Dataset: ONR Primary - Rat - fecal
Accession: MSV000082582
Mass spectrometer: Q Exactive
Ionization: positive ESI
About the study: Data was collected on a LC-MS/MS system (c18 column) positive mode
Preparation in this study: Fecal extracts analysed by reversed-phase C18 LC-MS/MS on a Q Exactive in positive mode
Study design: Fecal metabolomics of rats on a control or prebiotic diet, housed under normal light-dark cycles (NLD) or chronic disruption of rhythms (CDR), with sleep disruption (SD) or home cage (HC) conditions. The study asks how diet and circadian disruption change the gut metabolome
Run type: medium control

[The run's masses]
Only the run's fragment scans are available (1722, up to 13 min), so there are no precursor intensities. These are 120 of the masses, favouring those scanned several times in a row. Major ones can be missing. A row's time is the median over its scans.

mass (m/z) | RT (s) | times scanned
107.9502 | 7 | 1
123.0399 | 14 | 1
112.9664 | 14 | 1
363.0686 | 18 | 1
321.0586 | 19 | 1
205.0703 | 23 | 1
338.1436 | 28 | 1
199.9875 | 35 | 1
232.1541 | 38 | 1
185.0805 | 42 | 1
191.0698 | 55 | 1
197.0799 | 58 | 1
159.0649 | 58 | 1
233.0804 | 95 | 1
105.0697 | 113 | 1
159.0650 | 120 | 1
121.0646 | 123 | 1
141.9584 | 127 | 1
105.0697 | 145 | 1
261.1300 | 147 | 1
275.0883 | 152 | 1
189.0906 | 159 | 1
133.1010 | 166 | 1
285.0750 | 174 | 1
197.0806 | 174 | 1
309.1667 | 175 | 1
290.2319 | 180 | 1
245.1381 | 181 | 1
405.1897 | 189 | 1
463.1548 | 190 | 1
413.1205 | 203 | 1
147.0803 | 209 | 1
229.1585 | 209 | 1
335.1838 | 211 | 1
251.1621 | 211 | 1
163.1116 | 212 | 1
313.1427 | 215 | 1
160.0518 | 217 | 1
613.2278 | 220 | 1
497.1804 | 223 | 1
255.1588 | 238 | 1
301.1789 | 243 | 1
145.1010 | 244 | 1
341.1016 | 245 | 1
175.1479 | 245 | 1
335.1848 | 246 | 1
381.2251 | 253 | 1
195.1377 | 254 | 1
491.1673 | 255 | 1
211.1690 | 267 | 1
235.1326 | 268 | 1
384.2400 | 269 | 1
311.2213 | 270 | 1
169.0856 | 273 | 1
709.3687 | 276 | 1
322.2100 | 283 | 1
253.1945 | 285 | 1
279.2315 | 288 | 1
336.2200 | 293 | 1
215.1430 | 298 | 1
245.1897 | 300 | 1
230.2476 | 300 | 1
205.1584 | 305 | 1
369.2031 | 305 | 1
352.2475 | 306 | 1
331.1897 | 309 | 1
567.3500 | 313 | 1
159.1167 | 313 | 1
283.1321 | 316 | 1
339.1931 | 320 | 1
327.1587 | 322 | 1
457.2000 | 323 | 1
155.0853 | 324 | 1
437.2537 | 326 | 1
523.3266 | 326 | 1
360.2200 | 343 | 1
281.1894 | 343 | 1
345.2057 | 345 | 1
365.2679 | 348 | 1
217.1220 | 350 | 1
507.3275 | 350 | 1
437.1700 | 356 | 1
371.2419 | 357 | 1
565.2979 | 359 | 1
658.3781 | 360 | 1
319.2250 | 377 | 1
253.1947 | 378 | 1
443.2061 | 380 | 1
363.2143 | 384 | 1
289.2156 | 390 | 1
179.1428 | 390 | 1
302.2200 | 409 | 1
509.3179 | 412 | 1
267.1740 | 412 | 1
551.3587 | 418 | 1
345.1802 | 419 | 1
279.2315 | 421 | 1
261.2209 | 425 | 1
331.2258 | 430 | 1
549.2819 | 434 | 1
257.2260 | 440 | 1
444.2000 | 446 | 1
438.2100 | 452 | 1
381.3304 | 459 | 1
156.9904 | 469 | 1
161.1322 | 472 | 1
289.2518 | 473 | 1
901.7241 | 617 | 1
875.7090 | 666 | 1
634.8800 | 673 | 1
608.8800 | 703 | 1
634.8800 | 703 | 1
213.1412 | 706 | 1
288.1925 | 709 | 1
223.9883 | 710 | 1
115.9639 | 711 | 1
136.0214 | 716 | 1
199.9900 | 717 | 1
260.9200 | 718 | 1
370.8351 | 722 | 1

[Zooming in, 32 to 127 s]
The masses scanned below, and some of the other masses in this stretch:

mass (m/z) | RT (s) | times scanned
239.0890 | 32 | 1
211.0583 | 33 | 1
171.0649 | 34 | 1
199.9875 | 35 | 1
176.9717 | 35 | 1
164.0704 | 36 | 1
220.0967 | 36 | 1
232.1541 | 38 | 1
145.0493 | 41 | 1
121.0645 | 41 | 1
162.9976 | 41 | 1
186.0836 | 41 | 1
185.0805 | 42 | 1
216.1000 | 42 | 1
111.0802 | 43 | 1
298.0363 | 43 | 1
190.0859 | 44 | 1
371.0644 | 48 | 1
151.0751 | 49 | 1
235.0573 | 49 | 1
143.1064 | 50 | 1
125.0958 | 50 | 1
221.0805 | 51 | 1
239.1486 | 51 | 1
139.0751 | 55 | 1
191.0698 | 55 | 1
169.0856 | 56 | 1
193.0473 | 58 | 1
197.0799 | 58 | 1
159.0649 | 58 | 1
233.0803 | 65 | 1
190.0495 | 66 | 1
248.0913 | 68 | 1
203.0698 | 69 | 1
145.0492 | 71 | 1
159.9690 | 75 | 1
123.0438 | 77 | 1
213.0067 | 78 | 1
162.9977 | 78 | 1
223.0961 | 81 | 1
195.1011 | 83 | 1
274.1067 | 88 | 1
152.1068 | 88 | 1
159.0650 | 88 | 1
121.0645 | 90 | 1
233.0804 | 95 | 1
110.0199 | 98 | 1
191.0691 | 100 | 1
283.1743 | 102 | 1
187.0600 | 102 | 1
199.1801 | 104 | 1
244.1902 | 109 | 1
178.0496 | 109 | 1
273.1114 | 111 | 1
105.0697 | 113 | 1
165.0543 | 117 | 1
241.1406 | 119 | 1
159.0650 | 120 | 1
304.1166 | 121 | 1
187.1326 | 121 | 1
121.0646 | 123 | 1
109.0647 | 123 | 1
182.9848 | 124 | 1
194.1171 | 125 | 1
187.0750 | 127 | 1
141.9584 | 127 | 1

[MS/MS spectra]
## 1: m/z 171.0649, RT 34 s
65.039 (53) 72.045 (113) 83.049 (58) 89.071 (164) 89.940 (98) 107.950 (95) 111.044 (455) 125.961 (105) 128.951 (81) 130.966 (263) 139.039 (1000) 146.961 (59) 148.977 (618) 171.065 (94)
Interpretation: Ion C8H11O4+, likely [M+H]+ of C8H10O4; structure open.
Peaks:
65.039: C5H5+
83.049: C5H7O+ (loss of C3H4O3)
111.044: C6H7O2+ (loss of C2H4O2)
139.039: C7H7O3+ (loss of CH4O)
171.065: C8H11O4+ precursor

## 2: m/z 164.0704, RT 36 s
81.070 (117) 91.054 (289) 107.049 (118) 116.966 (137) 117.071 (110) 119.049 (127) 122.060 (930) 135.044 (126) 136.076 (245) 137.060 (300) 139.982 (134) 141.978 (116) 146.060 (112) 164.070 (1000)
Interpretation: Composition C9H10NO2+; not identified further.
Peaks:
81.070: C6H9+ (loss of C3HNO2)
91.054: C7H7+ (loss of C2H3NO2)
107.049: C7H7O+ (loss of C2H3NO)
119.049: C8H7O+ (loss of CH3NO)
122.060: C7H8NO+ (loss of C2H2O)
135.044: C8H7O2+ (loss of CH3N)
136.076: C8H10NO+ (loss of CO)
137.060: C8H9O2+ (loss of HCN)
146.060: C9H8NO+ (loss of H2O)
164.070: C9H10NO2+ precursor

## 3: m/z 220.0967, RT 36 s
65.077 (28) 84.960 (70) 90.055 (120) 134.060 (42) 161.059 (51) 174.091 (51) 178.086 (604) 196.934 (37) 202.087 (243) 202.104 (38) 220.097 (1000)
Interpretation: Composition C12H14NO3+; not identified further.
Peaks:
90.055: C3H8NO2+
134.060: C8H8NO+ (loss of C4H6O2)
161.059: C10H9O2+ (loss of C2H5NO)
174.091: C11H12NO+ (loss of CH2O2)
178.086: C10H12NO2+ (loss of C2H2O)
202.087: C12H12NO2+ (loss of H2O)
220.097: C12H14NO3+ precursor

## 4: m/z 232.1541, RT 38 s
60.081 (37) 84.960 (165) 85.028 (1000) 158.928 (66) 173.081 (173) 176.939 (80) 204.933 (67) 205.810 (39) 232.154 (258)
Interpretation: Fragments are those of a acylcarnitine. Mass fits CAR 4:0, C11H21NO4, as [M+H]+.
Peaks:
85.028: C4H5O2+
173.081: C8H13O4+ (loss of C3H9N)
232.154: C11H22NO4+ precursor

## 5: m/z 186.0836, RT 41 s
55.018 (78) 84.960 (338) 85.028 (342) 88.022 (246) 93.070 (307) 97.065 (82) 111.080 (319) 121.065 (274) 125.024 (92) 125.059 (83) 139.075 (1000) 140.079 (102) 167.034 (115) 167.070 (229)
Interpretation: Ion C9H13O4+, likely [M+H]+ of C9H12O4; structure open. What was isolated is the M+1 isotope of that ion.

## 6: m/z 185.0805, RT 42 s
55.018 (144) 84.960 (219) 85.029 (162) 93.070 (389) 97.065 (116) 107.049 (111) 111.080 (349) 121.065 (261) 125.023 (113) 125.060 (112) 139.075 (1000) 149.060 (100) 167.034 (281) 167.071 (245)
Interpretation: Ion C9H13O4+, likely [M+H]+ of C9H12O4; structure open.
Peaks:
55.018: C3H3O+
85.029: C4H5O2+
93.070: C7H9+ (loss of C2H4O4)
97.065: C6H9O+ (loss of C3H4O3)
107.049: C7H7O+ (loss of C2H6O3)
111.080: C7H11O+ (loss of C2H2O3)
121.065: C8H9O+ (loss of CH2O2 + H2O)
125.023: C6H5O3+ (loss of C3H8O)
125.060: C7H9O2+ (loss of C2H4O2)
139.075: C8H11O2+ (loss of CH2O2)
149.060: C9H9O2+ (loss of 2 H2O)
167.071: C9H11O3+ (loss of H2O)

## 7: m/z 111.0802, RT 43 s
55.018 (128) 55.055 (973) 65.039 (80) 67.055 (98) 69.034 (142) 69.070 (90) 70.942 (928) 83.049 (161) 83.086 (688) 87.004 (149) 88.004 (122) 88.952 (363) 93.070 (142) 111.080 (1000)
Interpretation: Composition C7H11O+; not identified further.
Peaks:
55.018: C3H3O+ (loss of C4H8)
55.055: C4H7+ (loss of C3H4O)
65.039: C5H5+ (loss of C2H6O)
67.055: C5H7+ (loss of C2H4O)
69.034: C4H5O+ (loss of C3H6)
69.070: C5H9+ (loss of C2H2O)
83.049: C5H7O+ (loss of C2H4)
83.086: C6H11+ (loss of CO)
93.070: C7H9+ (loss of H2O)
111.080: C7H11O+ precursor

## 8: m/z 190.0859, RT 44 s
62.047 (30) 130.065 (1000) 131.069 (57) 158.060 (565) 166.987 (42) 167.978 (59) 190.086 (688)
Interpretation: Ion C11H12NO2+, likely [M+H]+ of C11H11NO2; structure open.
Peaks:
130.065: C9H8N+ (loss of C2H4O2)
158.060: C10H8NO+ (loss of CH4O)
190.086: C11H12NO2+ precursor

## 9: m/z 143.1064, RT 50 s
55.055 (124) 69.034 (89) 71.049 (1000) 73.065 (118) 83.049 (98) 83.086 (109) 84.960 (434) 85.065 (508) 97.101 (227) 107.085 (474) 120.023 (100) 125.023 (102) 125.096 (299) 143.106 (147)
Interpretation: Ion C8H15O2+, likely [M+H]+ of C8H14O2; structure open.
Peaks:
55.055: C4H7+ (loss of C4H8O2)
69.034: C4H5O+ (loss of C4H10O)
71.049: C4H7O+ (loss of C4H8O)
73.065: C4H9O+ (loss of C4H6O)
83.049: C5H7O+ (loss of C3H8O)
83.086: C6H11+ (loss of C2H4O2)
85.065: C5H9O+ (loss of C3H6O)
97.101: C7H13+ (loss of CH2O2)
107.085: C8H11+ (loss of 2 H2O)
125.096: C8H13O+ (loss of H2O)
143.106: C8H15O2+ precursor

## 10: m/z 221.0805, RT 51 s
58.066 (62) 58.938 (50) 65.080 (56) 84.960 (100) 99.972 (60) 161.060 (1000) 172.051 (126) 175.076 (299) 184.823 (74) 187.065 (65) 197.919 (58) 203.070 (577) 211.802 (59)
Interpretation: Ion C12H13O4+, likely [M+H]+ of C12H12O4; structure open.
Peaks:
161.060: C10H9O2+ (loss of C2H4O2)
172.051: C11H8O2+•
175.076: C11H11O2+ (loss of CH2O2)
203.070: C12H11O3+ (loss of H2O)
Candidates for C12H12O4 [M+H]+, with the chance of each:
2-(6-methoxy-3-oxo-1,2-dihydroinden-1-yl)acetic acid, COc1ccc2c(c1)C(CC(=O)O)CC2=O: 0.07
3-acetyl-6-methoxy-3,4-dihydroisochromen-1-one, COc1ccc2c(c1)CC(C(C)=O)OC2=O: 0.04
something else: 0.89

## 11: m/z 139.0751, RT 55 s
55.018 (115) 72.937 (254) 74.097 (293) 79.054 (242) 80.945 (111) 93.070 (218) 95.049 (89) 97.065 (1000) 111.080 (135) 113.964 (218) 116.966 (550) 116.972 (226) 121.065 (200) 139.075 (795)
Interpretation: Composition C8H11O2+; not identified further.
Peaks:
55.018: C3H3O+ (loss of C5H8O)
79.054: C6H7+ (loss of C2H4O2)
93.070: C7H9+ (loss of CH2O2)
95.049: C6H7O+ (loss of C2H4O)
97.065: C6H9O+ (loss of C2H2O)
111.080: C7H11O+ (loss of CO)
121.065: C8H9O+ (loss of H2O)
139.075: C8H11O2+ precursor
Candidates for C8H10O2 [M+H]+, with the chance of each:
3-Acetyl-2,5-dimethylfuran, CC(=O)c1cc(C)oc1C: 0.22
1-(5-methylfuran-2-yl)propan-2-one, CC(=O)Cc1ccc(C)o1: 0.11
something else: 0.67

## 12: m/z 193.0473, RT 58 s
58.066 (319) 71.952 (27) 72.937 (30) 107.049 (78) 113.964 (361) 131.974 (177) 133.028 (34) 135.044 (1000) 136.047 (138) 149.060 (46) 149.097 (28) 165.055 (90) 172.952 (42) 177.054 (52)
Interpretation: Small ions: 107.049 C7H7O+, 58.066 C3H8N+. No confident formula. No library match.

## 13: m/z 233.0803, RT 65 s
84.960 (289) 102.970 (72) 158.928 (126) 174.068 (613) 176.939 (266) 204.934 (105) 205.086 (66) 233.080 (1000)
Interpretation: Composition C13H13O4+; not identified further.

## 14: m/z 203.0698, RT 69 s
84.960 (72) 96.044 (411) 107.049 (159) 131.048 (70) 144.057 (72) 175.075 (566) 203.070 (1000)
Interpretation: Composition C12H11O3+; not identified further.
Peaks:
107.049: C7H7O+ (loss of C5H4O2)
144.057: C10H8O+•
175.075: C11H11O2+ (loss of CO)
203.070: C12H11O3+ precursor
Candidates for C12H10O3 [M+H]+, with the chance of each:
4,6-dihydro-3H-pyrano[3,2-g]chromen-2-one, O=C1CCc2cc3c(cc2O1)OC=CC3: 0.11
2-methoxy-4-(4-oxobut-1-ynyl)benzaldehyde, COc1cc(C#CCC=O)ccc1C=O: 0.04
(6-methoxynaphthalen-1-yl) formate, COc1ccc2c(OC=O)cccc2c1: 0.03
something else: 0.82

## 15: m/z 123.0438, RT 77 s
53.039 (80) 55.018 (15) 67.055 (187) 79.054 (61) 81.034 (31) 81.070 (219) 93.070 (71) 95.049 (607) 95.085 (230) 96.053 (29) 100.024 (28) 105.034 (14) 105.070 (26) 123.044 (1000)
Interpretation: Composition C7H7O2+; not identified further.
Peaks:
53.039: C4H5+ (loss of C3H2O2)
67.055: C5H7+ (loss of C2O2)
79.054: C6H7+ (loss of CO2)
81.034: C5H5O+ (loss of C2H2O)
95.049: C6H7O+ (loss of CO)
123.044: C7H7O2+ precursor

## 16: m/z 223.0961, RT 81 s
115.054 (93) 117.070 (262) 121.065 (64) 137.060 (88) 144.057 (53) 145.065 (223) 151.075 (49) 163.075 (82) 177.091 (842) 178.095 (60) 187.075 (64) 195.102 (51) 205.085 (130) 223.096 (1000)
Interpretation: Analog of 6-hydroxy-8-methoxy-3-methyl-3,4-dihydroisocoumarin (COc1cc(O)cc2c1C(=O)OC(C)C2); mass difference +14.0157, +CH2. Ion C12H15O4+, neutral C12H14O4. The formula is firmer than the structure.
Peaks:
115.054: C9H7+
117.070: C9H9+
121.065: C8H9O+
137.060: C8H9O2+ (loss of C4H6O2)
145.065: C10H9O+ (loss of C2H6O3)
151.075: C9H11O2+ (loss of C3H4O2)
163.075: C10H11O2+ (loss of C2H4O2)
177.091: C11H13O2+ (loss of CH2O2)
187.075: C12H11O2+ (loss of 2 H2O)
195.102: C11H15O3+ (loss of CO)
205.085: C12H13O3+ (loss of H2O)
223.096: C12H15O4+ precursor

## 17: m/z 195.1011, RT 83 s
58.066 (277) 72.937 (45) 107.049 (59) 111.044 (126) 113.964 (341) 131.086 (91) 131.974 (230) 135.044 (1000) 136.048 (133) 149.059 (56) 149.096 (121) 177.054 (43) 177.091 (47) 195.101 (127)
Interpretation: Ion C11H15O3+, likely [M+H]+ of C11H14O3; structure open.
Peaks:
107.049: C7H7O+ (loss of C4H8O2)
111.044: C6H7O2+ (loss of C5H8O)
131.086: C10H11+ (loss of CH2O2 + H2O)
135.044: C8H7O2+ (loss of C3H8O)
149.059: C9H9O2+ (loss of C2H6O)
149.096: C10H13O+ (loss of CH2O2)
177.091: C11H13O2+ (loss of H2O)
195.101: C11H15O3+ precursor

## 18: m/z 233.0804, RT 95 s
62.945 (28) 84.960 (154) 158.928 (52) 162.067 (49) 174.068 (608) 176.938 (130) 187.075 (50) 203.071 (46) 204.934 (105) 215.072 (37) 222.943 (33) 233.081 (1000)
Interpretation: Ion C13H13O4+, likely [M+H]+ of C13H12O4; structure open. Class: Naphthalenes.
Peaks:
174.068: C11H10O2+•
187.075: C12H11O2+ (loss of CH2O2)
203.071: C12H11O3+ (loss of CH2O)
233.081: C13H13O4+ precursor

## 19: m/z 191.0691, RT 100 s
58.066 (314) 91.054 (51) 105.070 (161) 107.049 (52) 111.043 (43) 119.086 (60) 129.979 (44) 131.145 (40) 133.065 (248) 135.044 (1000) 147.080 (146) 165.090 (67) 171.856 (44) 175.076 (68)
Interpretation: Composition C11H11O3+; not identified further.
Peaks:
91.054: C7H7+
105.070: C8H9+ (loss of C3H2O3)
107.049: C7H7O+ (loss of C4H4O2)
119.086: C9H11+ (loss of C2O3)
133.065: C9H9O+ (loss of C2H2O2)
135.044: C8H7O2+ (loss of C3H4O)
147.080: C10H11O+ (loss of CO2)

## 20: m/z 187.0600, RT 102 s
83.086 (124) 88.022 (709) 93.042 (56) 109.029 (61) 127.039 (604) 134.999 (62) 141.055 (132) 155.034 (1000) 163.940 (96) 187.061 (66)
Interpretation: Ion C8H11O5+, likely [M+H]+ of C8H10O5; structure open.
Peaks:
109.029: C6H5O2+ (loss of C2H6O3)
127.039: C6H7O3+ (loss of C2H4O2)
141.055: C7H9O3+ (loss of CH2O2)
155.034: C7H7O4+ (loss of CH4O)
187.061: C8H11O5+ precursor
Candidates for C8H10O5 [M+H]+, with the chance of each:
dimethyl (2Z,4E)-2-hydroxyhexa-2,4-dienedioate, COC(=O)C=CC=C(O)C(=O)OC: 0.07
4R-Talactone B, COC(=O)CC1=C(O)C(=O)OC1C: 0.03
something else: 0.90

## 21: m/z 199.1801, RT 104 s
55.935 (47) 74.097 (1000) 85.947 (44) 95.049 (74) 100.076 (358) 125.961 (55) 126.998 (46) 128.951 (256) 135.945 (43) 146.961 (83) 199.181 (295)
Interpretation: Ion C11H23N2O+, likely [M+H]+ of C11H22N2O; structure open.
Peaks:
74.097: C4H12N+
95.049: C6H7O+
100.076: C5H10NO+ (loss of C6H13N)
199.181: C11H23N2O+ precursor
Candidates for C11H22N2O [M+H]+, with the chance of each:
3-cyclohexyl-1,1-diethylurea, CCN(CC)C(=O)NC1CCCCC1: 0.18
something else: 0.82

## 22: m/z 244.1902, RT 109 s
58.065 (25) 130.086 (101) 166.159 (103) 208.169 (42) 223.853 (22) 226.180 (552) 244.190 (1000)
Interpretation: Composition C13H26NO3+; not identified further.
Peaks:
58.065: C3H8N+
130.086: C6H12NO2+
166.159: C11H20N+ (loss of C2H6O3)
208.169: C13H22NO+ (loss of 2 H2O)
226.180: C13H24NO2+ (loss of H2O)
244.190: C13H26NO3+ precursor

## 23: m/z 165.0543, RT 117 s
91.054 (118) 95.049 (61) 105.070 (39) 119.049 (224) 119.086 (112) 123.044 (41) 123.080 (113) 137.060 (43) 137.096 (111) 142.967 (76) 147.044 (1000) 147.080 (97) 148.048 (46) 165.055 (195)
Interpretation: Composition C9H9O3+; not identified further. Class: Cinnamic acids and derivatives.
Peaks:
91.054: C7H7+ (loss of C2H2O3)
95.049: C6H7O+ (loss of C3H2O2)
119.049: C8H7O+ (loss of CH2O2)
123.044: C7H7O2+ (loss of C2H2O)
137.060: C8H9O2+ (loss of CO)
147.044: C9H7O2+ (loss of H2O)
165.055: C9H9O3+ precursor

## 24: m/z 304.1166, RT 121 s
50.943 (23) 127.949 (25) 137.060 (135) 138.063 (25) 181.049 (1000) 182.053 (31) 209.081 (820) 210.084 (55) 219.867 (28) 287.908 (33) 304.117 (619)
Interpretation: Candidate ion formulas, none certain: C16H18NO5+ 0.29. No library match.

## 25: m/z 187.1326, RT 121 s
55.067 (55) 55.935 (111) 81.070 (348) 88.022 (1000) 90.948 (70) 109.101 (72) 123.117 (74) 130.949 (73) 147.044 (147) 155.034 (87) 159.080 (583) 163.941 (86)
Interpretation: Ion C10H19O3+, likely [M+H]+ of C10H18O3; structure open.

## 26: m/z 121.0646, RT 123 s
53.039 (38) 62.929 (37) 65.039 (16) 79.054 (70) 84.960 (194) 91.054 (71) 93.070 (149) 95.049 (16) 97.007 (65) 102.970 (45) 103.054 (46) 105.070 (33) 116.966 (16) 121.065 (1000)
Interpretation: Composition C8H9O+; not identified further.
Peaks:
53.039: C4H5+ (loss of C4H4O)
65.039: C5H5+ (loss of C3H4O)
79.054: C6H7+ (loss of C2H2O)
91.054: C7H7+ (loss of CH2O)
93.070: C7H9+ (loss of CO)
95.049: C6H7O+ (loss of C2H2)
103.054: C8H7+ (loss of H2O)
121.065: C8H9O+ precursor

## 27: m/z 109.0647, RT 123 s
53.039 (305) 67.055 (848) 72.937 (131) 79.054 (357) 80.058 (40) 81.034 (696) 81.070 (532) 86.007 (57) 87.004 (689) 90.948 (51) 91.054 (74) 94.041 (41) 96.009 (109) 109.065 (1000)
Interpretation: Ion C7H9O+, likely [M+H]+ of C7H8O; structure open.
Peaks:
53.039: C4H5+ (loss of C3H4O)
67.055: C5H7+ (loss of C2H2O)
79.054: C6H7+ (loss of CH2O)
81.034: C5H5O+ (loss of C2H4)
81.070: C6H9+ (loss of CO)
91.054: C7H7+ (loss of H2O)
109.065: C7H9O+ precursor
Candidates for C7H8O [M+H]+, with the chance of each:
2-Allylfuran, C=CCc1ccco1: 0.06
3-prop-2-enylfuran, C=CCc1ccoc1: 0.04
something else: 0.90

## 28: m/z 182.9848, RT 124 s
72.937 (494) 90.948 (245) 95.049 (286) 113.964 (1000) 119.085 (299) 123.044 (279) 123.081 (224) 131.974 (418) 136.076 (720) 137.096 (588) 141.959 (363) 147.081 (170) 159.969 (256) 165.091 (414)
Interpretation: Reads as iron adduct ion (FeC5H7N2O2+). A better scan would help confirm this.

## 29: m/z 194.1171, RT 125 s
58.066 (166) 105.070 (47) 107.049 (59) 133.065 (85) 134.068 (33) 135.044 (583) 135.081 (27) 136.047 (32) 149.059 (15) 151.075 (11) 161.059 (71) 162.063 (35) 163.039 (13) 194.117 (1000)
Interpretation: Tentatively (4-carboxyphenyl)methyl-trimethylazanium, C[N+](C)(C)Cc1ccc(C(=O)O)cc1 or a related isomer (C11H16NO2, [M]+).
Peaks:
58.066: C3H8N+
105.070: C8H9+ (loss of C3H7NO2)
107.049: C7H7O+ (loss of C4H9NO)
133.065: C9H9O+ (loss of C2H7NO)
135.044: C8H7O2+ (loss of C3H9N)
135.081: C9H11O+ (loss of C2H5NO)
194.117: C11H16NO2+ precursor
Candidates for C11H16NO2 [M]+, with the chance of each:
(4-carboxyphenyl)methyl-trimethylazanium, C[N+](C)(C)Cc1ccc(C(=O)O)cc1: 0.46
(3-carboxyphenyl)methyl-trimethylazanium, C[N+](C)(C)Cc1cccc(C(=O)O)c1: 0.06
something else: 0.48

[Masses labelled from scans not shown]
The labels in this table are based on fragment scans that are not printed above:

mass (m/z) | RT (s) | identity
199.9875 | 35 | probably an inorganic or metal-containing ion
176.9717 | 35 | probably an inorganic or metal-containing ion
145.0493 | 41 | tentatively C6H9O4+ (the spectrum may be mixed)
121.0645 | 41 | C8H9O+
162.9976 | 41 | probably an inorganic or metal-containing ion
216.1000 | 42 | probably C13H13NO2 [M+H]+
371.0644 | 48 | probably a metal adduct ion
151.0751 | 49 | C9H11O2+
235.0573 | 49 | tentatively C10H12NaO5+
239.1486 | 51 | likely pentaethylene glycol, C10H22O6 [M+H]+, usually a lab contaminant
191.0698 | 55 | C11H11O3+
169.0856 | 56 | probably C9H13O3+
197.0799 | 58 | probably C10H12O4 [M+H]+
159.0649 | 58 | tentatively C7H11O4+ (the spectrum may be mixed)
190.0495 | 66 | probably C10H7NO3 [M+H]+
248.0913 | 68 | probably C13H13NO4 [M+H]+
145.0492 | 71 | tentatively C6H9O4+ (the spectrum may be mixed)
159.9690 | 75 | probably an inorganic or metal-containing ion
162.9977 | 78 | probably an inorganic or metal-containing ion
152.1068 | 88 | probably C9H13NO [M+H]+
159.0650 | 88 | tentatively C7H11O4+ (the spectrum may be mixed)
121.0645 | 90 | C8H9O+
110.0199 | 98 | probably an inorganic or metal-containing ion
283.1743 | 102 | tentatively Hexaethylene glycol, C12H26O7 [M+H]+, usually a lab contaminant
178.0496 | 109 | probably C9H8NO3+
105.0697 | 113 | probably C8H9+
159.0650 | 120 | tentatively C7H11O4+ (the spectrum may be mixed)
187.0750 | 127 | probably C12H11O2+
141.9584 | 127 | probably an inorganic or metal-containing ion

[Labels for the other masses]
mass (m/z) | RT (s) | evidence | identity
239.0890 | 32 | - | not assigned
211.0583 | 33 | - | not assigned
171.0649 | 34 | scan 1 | probably C8H10O4 [M+H]+
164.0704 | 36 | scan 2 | C9H10NO2+
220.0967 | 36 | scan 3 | C12H14NO3+
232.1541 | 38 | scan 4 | CAR 4:0, C11H21NO4 [M+H]+
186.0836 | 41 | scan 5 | perhaps an isotope peak of C9H13O4+
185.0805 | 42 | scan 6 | probably C9H12O4 [M+H]+
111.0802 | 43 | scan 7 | C7H11O+
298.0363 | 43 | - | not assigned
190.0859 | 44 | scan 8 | probably C11H11NO2 [M+H]+
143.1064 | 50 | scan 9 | probably C8H14O2 [M+H]+
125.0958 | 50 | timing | probably [M+H-H2O]+ of the molecule that gives 143.1064 (C8H14O2)
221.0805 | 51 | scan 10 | probably C12H12O4 [M+H]+
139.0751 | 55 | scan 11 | C8H11O2+
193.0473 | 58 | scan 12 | not assigned
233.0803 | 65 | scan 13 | probably C13H13O4+
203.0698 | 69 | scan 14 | C12H11O3+
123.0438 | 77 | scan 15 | C7H7O2+
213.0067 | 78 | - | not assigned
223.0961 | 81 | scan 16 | C12H15O4+
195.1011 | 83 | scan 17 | probably C11H14O3 [M+H]+
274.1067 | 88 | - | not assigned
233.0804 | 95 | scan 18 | probably C13H12O4 [M+H]+
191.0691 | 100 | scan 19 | C11H11O3+
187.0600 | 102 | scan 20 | probably C8H10O5 [M+H]+
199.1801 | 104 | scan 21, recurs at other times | probably C11H22N2O [M+H]+ (perhaps background, or a peak's tail)
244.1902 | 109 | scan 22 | C13H26NO3+
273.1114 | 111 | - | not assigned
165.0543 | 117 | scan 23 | C9H9O3+
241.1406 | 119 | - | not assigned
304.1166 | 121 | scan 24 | not assigned
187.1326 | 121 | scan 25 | probably C10H18O3 [M+H]+
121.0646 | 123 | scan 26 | C8H9O+
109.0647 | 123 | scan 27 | probably C7H8O [M+H]+
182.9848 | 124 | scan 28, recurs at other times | probably an iron adduct ion (perhaps background, or a peak's tail)
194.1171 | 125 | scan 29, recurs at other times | tentatively (4-carboxyphenyl)methyl-trimethylazanium or an isomer, C11H16NO2 [M]+, usually a lab contaminant (perhaps background, or a peak's tail)

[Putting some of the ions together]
- At 50 s, 2 masses probably come from one molecule, C8H14O2: 143.1064 [M+H]+ and 125.0958 [M+H-H2O]+.